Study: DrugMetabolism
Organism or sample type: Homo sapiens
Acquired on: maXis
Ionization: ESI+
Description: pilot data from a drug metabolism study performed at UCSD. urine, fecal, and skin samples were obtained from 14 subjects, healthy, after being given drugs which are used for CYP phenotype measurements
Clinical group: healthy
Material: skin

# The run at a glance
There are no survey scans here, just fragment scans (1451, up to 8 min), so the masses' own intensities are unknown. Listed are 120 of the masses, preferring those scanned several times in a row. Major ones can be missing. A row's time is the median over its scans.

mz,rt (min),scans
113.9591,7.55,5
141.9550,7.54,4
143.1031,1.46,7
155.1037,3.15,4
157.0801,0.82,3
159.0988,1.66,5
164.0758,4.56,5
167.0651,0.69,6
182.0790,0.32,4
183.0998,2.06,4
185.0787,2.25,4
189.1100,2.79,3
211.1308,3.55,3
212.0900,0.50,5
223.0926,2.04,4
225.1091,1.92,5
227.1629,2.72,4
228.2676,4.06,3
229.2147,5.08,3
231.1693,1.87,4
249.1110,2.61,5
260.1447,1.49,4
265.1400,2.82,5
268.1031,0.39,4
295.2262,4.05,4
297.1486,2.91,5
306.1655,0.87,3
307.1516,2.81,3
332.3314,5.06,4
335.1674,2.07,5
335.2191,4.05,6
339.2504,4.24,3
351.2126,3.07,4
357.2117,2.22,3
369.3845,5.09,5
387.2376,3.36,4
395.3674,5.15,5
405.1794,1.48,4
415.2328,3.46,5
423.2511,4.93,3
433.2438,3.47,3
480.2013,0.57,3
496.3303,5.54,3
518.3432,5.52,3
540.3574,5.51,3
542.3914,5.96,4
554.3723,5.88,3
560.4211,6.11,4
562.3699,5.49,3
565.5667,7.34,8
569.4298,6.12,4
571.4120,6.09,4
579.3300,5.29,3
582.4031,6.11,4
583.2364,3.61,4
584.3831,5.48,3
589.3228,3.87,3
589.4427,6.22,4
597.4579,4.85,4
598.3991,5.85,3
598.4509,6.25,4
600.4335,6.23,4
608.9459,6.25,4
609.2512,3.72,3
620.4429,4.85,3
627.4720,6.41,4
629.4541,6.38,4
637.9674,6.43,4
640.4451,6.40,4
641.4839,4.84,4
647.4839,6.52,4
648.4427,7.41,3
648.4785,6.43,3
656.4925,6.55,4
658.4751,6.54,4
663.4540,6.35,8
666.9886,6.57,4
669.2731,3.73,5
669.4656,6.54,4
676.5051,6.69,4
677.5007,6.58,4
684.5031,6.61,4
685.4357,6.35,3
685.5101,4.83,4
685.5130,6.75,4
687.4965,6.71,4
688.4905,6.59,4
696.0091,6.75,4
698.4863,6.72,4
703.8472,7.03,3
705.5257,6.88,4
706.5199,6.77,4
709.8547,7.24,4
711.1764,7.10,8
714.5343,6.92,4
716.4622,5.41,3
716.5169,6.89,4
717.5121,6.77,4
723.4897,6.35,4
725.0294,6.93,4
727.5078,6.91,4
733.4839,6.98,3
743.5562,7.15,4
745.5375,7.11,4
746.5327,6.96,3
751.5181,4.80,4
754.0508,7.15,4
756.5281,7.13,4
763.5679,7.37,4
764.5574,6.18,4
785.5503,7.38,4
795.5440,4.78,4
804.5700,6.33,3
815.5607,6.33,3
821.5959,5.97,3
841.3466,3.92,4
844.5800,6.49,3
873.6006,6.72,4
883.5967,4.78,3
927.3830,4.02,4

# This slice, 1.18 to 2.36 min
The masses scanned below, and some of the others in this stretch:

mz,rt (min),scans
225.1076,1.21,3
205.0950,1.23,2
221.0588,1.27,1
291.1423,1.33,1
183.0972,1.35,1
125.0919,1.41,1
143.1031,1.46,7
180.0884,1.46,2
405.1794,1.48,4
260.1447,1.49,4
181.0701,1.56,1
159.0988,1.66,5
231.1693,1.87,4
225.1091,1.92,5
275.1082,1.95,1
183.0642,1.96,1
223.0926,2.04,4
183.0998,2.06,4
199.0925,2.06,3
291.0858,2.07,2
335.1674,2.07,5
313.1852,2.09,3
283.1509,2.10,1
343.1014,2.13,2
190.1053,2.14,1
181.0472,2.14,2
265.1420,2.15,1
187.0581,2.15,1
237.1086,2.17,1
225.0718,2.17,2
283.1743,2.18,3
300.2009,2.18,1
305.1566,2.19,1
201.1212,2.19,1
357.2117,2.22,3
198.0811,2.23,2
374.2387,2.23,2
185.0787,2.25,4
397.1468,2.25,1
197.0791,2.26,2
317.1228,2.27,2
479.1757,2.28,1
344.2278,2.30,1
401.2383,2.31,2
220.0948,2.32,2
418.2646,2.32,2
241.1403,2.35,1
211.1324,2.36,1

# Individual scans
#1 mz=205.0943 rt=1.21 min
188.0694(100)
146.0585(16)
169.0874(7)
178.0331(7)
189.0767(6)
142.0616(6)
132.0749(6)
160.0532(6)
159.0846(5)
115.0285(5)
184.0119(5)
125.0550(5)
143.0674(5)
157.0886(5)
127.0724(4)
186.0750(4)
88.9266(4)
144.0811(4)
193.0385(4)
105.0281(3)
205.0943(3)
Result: [M+H]+ of C11H12N2O2: Tryptophan, NC(Cc1c[nH]c2ccccc12)C(=O)O. Likely class: Indoles and derivatives.
Peak assignments:
146.0585: C9H8NO+
188.0694: C11H10NO2+
205.0943: C11H13N2O2+ (precursor)
Chance of each structure for C11H12N2O2 [M+H]+:
Tryptophan, NC(Cc1c[nH]c2ccccc12)C(=O)O (0.91)
none of these (0.09)

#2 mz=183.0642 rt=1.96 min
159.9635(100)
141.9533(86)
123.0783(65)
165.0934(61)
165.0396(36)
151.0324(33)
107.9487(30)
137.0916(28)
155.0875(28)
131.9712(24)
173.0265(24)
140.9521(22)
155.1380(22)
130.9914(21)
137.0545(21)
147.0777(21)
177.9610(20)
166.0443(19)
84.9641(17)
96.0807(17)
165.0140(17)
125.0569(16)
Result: Ion formula probably C9H11O4+. This scan alone may not settle the call.

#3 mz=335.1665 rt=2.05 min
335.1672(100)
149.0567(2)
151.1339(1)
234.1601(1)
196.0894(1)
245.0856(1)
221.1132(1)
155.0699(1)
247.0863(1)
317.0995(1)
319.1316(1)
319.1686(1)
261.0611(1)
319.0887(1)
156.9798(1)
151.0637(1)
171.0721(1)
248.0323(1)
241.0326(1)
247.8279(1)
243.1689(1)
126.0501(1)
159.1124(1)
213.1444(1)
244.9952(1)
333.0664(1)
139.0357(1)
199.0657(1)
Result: Composition C13H28NaO8+; not identified further. This ion alone may not settle the call.

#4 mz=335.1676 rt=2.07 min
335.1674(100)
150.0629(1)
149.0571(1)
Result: Likely formula C13H28O8 ([M+Na]+, ion C13H28NaO8+). Likely class: Glycerolipids. This ion alone may not settle the call.

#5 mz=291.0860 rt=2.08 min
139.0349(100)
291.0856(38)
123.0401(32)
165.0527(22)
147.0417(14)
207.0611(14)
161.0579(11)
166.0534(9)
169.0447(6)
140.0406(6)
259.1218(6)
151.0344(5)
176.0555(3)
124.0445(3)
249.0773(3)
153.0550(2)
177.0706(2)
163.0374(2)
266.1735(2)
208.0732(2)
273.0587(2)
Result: Composition C15H15O6+; not identified further. This scan alone may not settle the call. Much of the strong signal is not assigned to this ion.

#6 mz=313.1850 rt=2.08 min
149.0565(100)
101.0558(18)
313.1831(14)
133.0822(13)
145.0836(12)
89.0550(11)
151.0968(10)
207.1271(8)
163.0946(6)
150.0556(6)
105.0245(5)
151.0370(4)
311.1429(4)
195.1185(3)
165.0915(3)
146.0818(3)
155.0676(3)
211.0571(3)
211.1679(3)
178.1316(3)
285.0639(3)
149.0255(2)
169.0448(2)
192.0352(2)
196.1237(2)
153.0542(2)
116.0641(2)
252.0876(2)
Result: Elutes with scan 4, and together they fit one molecule, C13H28O8, as [M+Na]+ there and [M+H]+ here. So this ion is probably C13H29O8+.

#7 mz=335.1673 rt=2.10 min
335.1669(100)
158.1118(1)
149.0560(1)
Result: Composition C13H28NaO8+; not identified further. This ion alone may not settle the call.

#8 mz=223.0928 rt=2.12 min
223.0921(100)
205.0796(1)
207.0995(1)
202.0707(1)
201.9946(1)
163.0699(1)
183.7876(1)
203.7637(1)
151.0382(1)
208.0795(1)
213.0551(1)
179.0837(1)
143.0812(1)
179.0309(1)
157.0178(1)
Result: Composition C10H16NaO4+; not identified further. This scan alone may not settle the call.

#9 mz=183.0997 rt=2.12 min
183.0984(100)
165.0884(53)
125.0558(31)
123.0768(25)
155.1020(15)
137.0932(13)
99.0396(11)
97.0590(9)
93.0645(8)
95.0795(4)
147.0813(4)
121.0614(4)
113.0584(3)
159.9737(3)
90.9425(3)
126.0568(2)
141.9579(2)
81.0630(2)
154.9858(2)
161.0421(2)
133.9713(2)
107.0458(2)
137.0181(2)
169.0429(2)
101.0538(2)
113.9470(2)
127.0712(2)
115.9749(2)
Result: Neutral losses: H2O to 165.0884, CH2O2 to 137.0932. Tentative formulas, best first: C8H16NaO3+ 0.08. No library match.

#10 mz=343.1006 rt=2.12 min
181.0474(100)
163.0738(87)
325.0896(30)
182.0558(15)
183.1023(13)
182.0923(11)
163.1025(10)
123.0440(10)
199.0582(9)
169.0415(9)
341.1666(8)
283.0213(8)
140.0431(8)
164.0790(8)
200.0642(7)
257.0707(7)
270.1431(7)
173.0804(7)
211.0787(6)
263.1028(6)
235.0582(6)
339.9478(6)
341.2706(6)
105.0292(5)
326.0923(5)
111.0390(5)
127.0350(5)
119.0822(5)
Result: Likely formula C15H20O10 ([M+H-H2O]+, ion C15H19O9+). This scan alone may not settle the call.
Peak assignments:
123.0440: C7H7O2+
163.0738: C10H11O2+
173.0804: C8H13O4+
181.0474: C9H9O4+
183.1023: C10H15O3+
199.0582: C9H11O5+
211.0787: C7H15O7+
235.0582: C12H11O5+
325.0896: C15H17O8+
Chance of each structure for C15H20O10 [M+H-H2O]+:
COc1cc(C(=O)OCC2OC(O)C(O)C(O)C2O)cc(OC)c1O (0.42)
Benzoic acid + 1O, 2MeO, O-Hex, COc1cc(C(=O)OC2OC(CO)C(O)C(O)C2O)cc(OC)c1O (0.08)
COc1cc(C(=O)OC2C(O)OC(CO)C(O)C2O)cc(OC)c1O (0.04)
COc1cc(C(=O)OCC(O)C(O)C(O)C(O)C=O)cc(OC)c1O (in silico) (0.03)
none of these (0.43)

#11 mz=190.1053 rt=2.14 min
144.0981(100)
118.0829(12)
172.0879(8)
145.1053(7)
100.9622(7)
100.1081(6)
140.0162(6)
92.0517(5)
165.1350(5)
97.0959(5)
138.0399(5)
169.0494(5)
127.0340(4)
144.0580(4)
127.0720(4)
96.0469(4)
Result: Composition C8H16NO4+; not identified further. This scan alone may not settle the call.

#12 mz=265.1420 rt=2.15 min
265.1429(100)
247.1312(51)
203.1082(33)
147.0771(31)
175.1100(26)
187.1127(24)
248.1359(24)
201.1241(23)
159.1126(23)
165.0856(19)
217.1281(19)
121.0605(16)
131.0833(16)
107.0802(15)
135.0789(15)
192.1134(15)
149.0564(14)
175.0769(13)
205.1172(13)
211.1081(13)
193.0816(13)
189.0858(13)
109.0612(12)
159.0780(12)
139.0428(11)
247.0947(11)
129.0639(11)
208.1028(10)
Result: Likely formula C15H20O4 ([M+H]+, ion C15H21O4+).

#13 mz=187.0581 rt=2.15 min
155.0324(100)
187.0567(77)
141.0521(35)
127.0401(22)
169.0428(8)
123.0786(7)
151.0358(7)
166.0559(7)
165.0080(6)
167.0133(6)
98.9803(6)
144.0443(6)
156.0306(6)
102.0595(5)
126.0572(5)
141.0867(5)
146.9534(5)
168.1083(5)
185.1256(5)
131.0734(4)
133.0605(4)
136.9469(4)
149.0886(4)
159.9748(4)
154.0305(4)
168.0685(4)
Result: Neutral losses: CH4O to 155.0324, CH2O2 to 141.0521. No confident formula. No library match.

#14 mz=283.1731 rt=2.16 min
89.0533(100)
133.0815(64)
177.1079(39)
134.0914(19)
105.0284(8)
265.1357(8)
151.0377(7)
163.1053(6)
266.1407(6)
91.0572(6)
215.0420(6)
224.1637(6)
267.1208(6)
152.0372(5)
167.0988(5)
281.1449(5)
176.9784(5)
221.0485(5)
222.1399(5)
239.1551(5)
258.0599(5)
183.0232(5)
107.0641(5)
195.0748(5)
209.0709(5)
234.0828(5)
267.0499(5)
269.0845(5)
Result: Composition C12H27O7+; not identified further. This scan alone may not settle the call. Much of the strong signal is not assigned to this ion.

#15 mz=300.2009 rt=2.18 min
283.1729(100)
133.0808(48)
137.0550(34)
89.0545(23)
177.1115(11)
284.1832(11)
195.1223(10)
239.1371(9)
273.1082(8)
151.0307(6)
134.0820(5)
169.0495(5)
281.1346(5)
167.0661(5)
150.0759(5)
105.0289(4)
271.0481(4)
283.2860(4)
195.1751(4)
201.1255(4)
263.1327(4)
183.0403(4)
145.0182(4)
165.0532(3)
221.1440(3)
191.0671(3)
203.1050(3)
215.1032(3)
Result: Ion formula probably C12H30NO7+. This ion alone may not settle the call.

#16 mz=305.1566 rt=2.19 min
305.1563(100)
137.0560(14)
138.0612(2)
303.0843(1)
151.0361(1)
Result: Tentatively Hexaethylene glycol, OCCOCCOCCOCCOCCOCCO (C12H26O7, [M+Na]+). This ion alone may not settle the call.

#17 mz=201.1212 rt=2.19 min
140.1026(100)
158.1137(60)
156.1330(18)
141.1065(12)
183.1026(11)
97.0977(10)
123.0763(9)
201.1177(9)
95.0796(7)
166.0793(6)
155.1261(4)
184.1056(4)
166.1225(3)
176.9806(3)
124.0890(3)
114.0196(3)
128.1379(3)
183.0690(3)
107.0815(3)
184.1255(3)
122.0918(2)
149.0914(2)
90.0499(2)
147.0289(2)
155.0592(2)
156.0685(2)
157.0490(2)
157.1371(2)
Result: Composition C9H17N2O3+; not identified further. This scan alone may not settle the call. Much of the strong signal is not assigned to this ion.

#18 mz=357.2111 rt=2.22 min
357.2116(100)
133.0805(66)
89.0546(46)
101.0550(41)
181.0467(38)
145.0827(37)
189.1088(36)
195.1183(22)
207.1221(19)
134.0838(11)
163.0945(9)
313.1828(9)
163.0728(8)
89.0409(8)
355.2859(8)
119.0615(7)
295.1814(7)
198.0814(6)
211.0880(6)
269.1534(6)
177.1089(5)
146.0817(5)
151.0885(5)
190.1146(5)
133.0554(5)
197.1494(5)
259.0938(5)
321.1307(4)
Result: Ion formula probably C15H33O9+. This scan alone may not settle the call. Much of the strong signal is not assigned to this ion.

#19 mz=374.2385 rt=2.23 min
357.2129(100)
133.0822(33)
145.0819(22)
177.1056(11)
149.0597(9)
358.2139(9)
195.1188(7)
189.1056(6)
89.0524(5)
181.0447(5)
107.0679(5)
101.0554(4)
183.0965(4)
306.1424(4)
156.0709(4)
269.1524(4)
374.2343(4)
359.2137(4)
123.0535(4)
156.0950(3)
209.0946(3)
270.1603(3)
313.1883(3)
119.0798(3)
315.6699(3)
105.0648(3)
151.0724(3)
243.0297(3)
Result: Ion formula probably C15H36NO9+. This spectrum alone may not be enough to confirm it.
Peak assignments:
149.0597: C9H9O2+
357.2129: C15H33O9+
374.2343: C15H36NO9+ (precursor)

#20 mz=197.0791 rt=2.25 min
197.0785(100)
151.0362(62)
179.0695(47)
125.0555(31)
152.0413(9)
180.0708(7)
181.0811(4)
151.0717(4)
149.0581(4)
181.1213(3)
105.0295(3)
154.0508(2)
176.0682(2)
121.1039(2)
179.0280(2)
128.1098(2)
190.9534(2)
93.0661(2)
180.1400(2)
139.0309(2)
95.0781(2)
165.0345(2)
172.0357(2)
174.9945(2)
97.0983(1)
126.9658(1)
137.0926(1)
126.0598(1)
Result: Composition C10H13O4+; not identified further. This scan alone may not settle the call.

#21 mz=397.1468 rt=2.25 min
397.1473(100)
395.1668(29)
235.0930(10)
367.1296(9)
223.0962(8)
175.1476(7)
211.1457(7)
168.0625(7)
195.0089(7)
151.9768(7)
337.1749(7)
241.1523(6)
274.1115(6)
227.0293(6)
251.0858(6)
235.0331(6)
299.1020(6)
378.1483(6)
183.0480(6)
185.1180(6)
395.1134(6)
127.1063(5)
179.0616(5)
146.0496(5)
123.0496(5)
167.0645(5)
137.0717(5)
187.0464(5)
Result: Neutral losses: C6H10O4 to 251.0858, C6H10O5 to 235.0930. No confident formula. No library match.

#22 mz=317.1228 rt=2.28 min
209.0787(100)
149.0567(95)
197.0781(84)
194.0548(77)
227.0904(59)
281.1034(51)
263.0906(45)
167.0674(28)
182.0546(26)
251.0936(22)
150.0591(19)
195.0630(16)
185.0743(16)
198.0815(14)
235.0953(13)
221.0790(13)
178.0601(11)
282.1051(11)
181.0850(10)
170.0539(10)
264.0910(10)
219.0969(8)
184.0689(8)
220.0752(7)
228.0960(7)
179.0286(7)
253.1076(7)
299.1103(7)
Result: Composition C14H21O8+; not identified further. May be an in-source fragment.
Peak assignments:
181.0850: C10H13O3+
195.0630: C10H11O4+
197.0781: C10H13O4+
209.0787: C11H13O4+
221.0790: C12H13O4+
227.0904: C11H15O5+
235.0953: C13H15O4+
253.1076: C13H17O5+
263.0906: C14H15O5+
281.1034: C14H17O6+
299.1103: C14H19O7+

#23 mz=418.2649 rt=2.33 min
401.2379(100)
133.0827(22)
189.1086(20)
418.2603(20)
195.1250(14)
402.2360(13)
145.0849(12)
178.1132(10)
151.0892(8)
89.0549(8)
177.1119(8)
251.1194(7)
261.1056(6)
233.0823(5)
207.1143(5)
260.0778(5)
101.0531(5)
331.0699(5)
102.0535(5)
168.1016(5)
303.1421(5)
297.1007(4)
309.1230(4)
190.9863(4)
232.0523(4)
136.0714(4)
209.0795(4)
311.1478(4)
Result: Composition C17H40NO10+; not identified further. This ion alone may not settle the call.
Peak assignments:
145.0849: C7H13O3+
168.1016: C9H14NO2+
177.1119: C8H17O4+
207.1143: C16H15+
209.0795: C11H13O4+
401.2379: C17H37O10+
418.2603: C17H40NO10+ (precursor)

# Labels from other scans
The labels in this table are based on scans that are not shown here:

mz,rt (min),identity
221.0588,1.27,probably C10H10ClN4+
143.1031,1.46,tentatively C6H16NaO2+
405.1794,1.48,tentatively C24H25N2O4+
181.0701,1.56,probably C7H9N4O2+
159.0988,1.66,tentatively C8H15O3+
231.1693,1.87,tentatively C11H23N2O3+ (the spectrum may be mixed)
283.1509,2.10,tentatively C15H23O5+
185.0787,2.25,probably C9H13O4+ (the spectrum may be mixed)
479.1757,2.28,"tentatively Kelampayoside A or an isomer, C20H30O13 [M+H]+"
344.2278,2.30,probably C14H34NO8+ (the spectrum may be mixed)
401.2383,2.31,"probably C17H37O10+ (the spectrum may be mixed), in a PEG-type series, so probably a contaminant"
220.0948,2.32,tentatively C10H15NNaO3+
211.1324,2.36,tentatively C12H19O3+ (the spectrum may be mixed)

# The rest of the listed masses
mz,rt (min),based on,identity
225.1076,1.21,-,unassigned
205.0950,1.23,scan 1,"Tryptophan, C11H12N2O2 [M+H]+"
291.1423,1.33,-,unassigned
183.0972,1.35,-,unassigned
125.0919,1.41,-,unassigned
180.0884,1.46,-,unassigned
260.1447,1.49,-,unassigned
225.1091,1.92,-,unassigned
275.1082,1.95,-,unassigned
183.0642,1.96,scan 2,tentatively C9H11O4+
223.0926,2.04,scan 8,probably C10H16NaO4+
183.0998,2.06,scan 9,unassigned
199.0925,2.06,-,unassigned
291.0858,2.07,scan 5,probably C15H15O6+ (the spectrum may be mixed)
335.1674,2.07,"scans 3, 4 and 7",probably C13H28O8 [M+Na]+
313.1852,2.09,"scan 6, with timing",probably [M+H]+ of the molecule that gives 335.1674 (C13H28O8)
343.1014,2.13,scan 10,probably C15H20O10 [M+H-H2O]+
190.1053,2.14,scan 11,probably C8H16NO4+
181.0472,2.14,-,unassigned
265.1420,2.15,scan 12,probably C15H20O4 [M+H]+
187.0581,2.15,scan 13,unassigned
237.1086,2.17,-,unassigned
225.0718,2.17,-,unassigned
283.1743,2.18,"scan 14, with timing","probably [M+H]+ of the molecule that gives 305.1566 (tentatively Hexaethylene glycol), usually a lab contaminant"
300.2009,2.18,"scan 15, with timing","probably [M+NH4]+ of the molecule that gives 305.1566 (tentatively Hexaethylene glycol), usually a lab contaminant"
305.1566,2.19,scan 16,"tentatively Hexaethylene glycol, C12H26O7 [M+Na]+, usually a lab contaminant"
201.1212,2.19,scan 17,probably C9H17N2O3+ (the spectrum may be mixed)
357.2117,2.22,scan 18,"tentatively C15H33O9+ (the spectrum may be mixed), in a PEG-type series, so probably a contaminant"
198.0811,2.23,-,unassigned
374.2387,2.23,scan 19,tentatively C15H36NO9+
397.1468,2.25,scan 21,unassigned
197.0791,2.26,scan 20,probably C10H13O4+
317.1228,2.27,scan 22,C14H21O8+
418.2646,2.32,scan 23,probably C17H40NO10+
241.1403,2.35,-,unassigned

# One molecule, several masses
- At 2.07 min, 2 masses probably come from one molecule, C13H28O8: 335.1674 [M+Na]+ and 313.1852 [M+H]+.
- At 2.19 min, 3 masses probably come from one molecule, tentatively Hexaethylene glycol (C12H26O7), usually a lab contaminant: 305.1566 [M+Na]+, 283.1743 [M+H]+ and 300.2009 [M+NH4]+.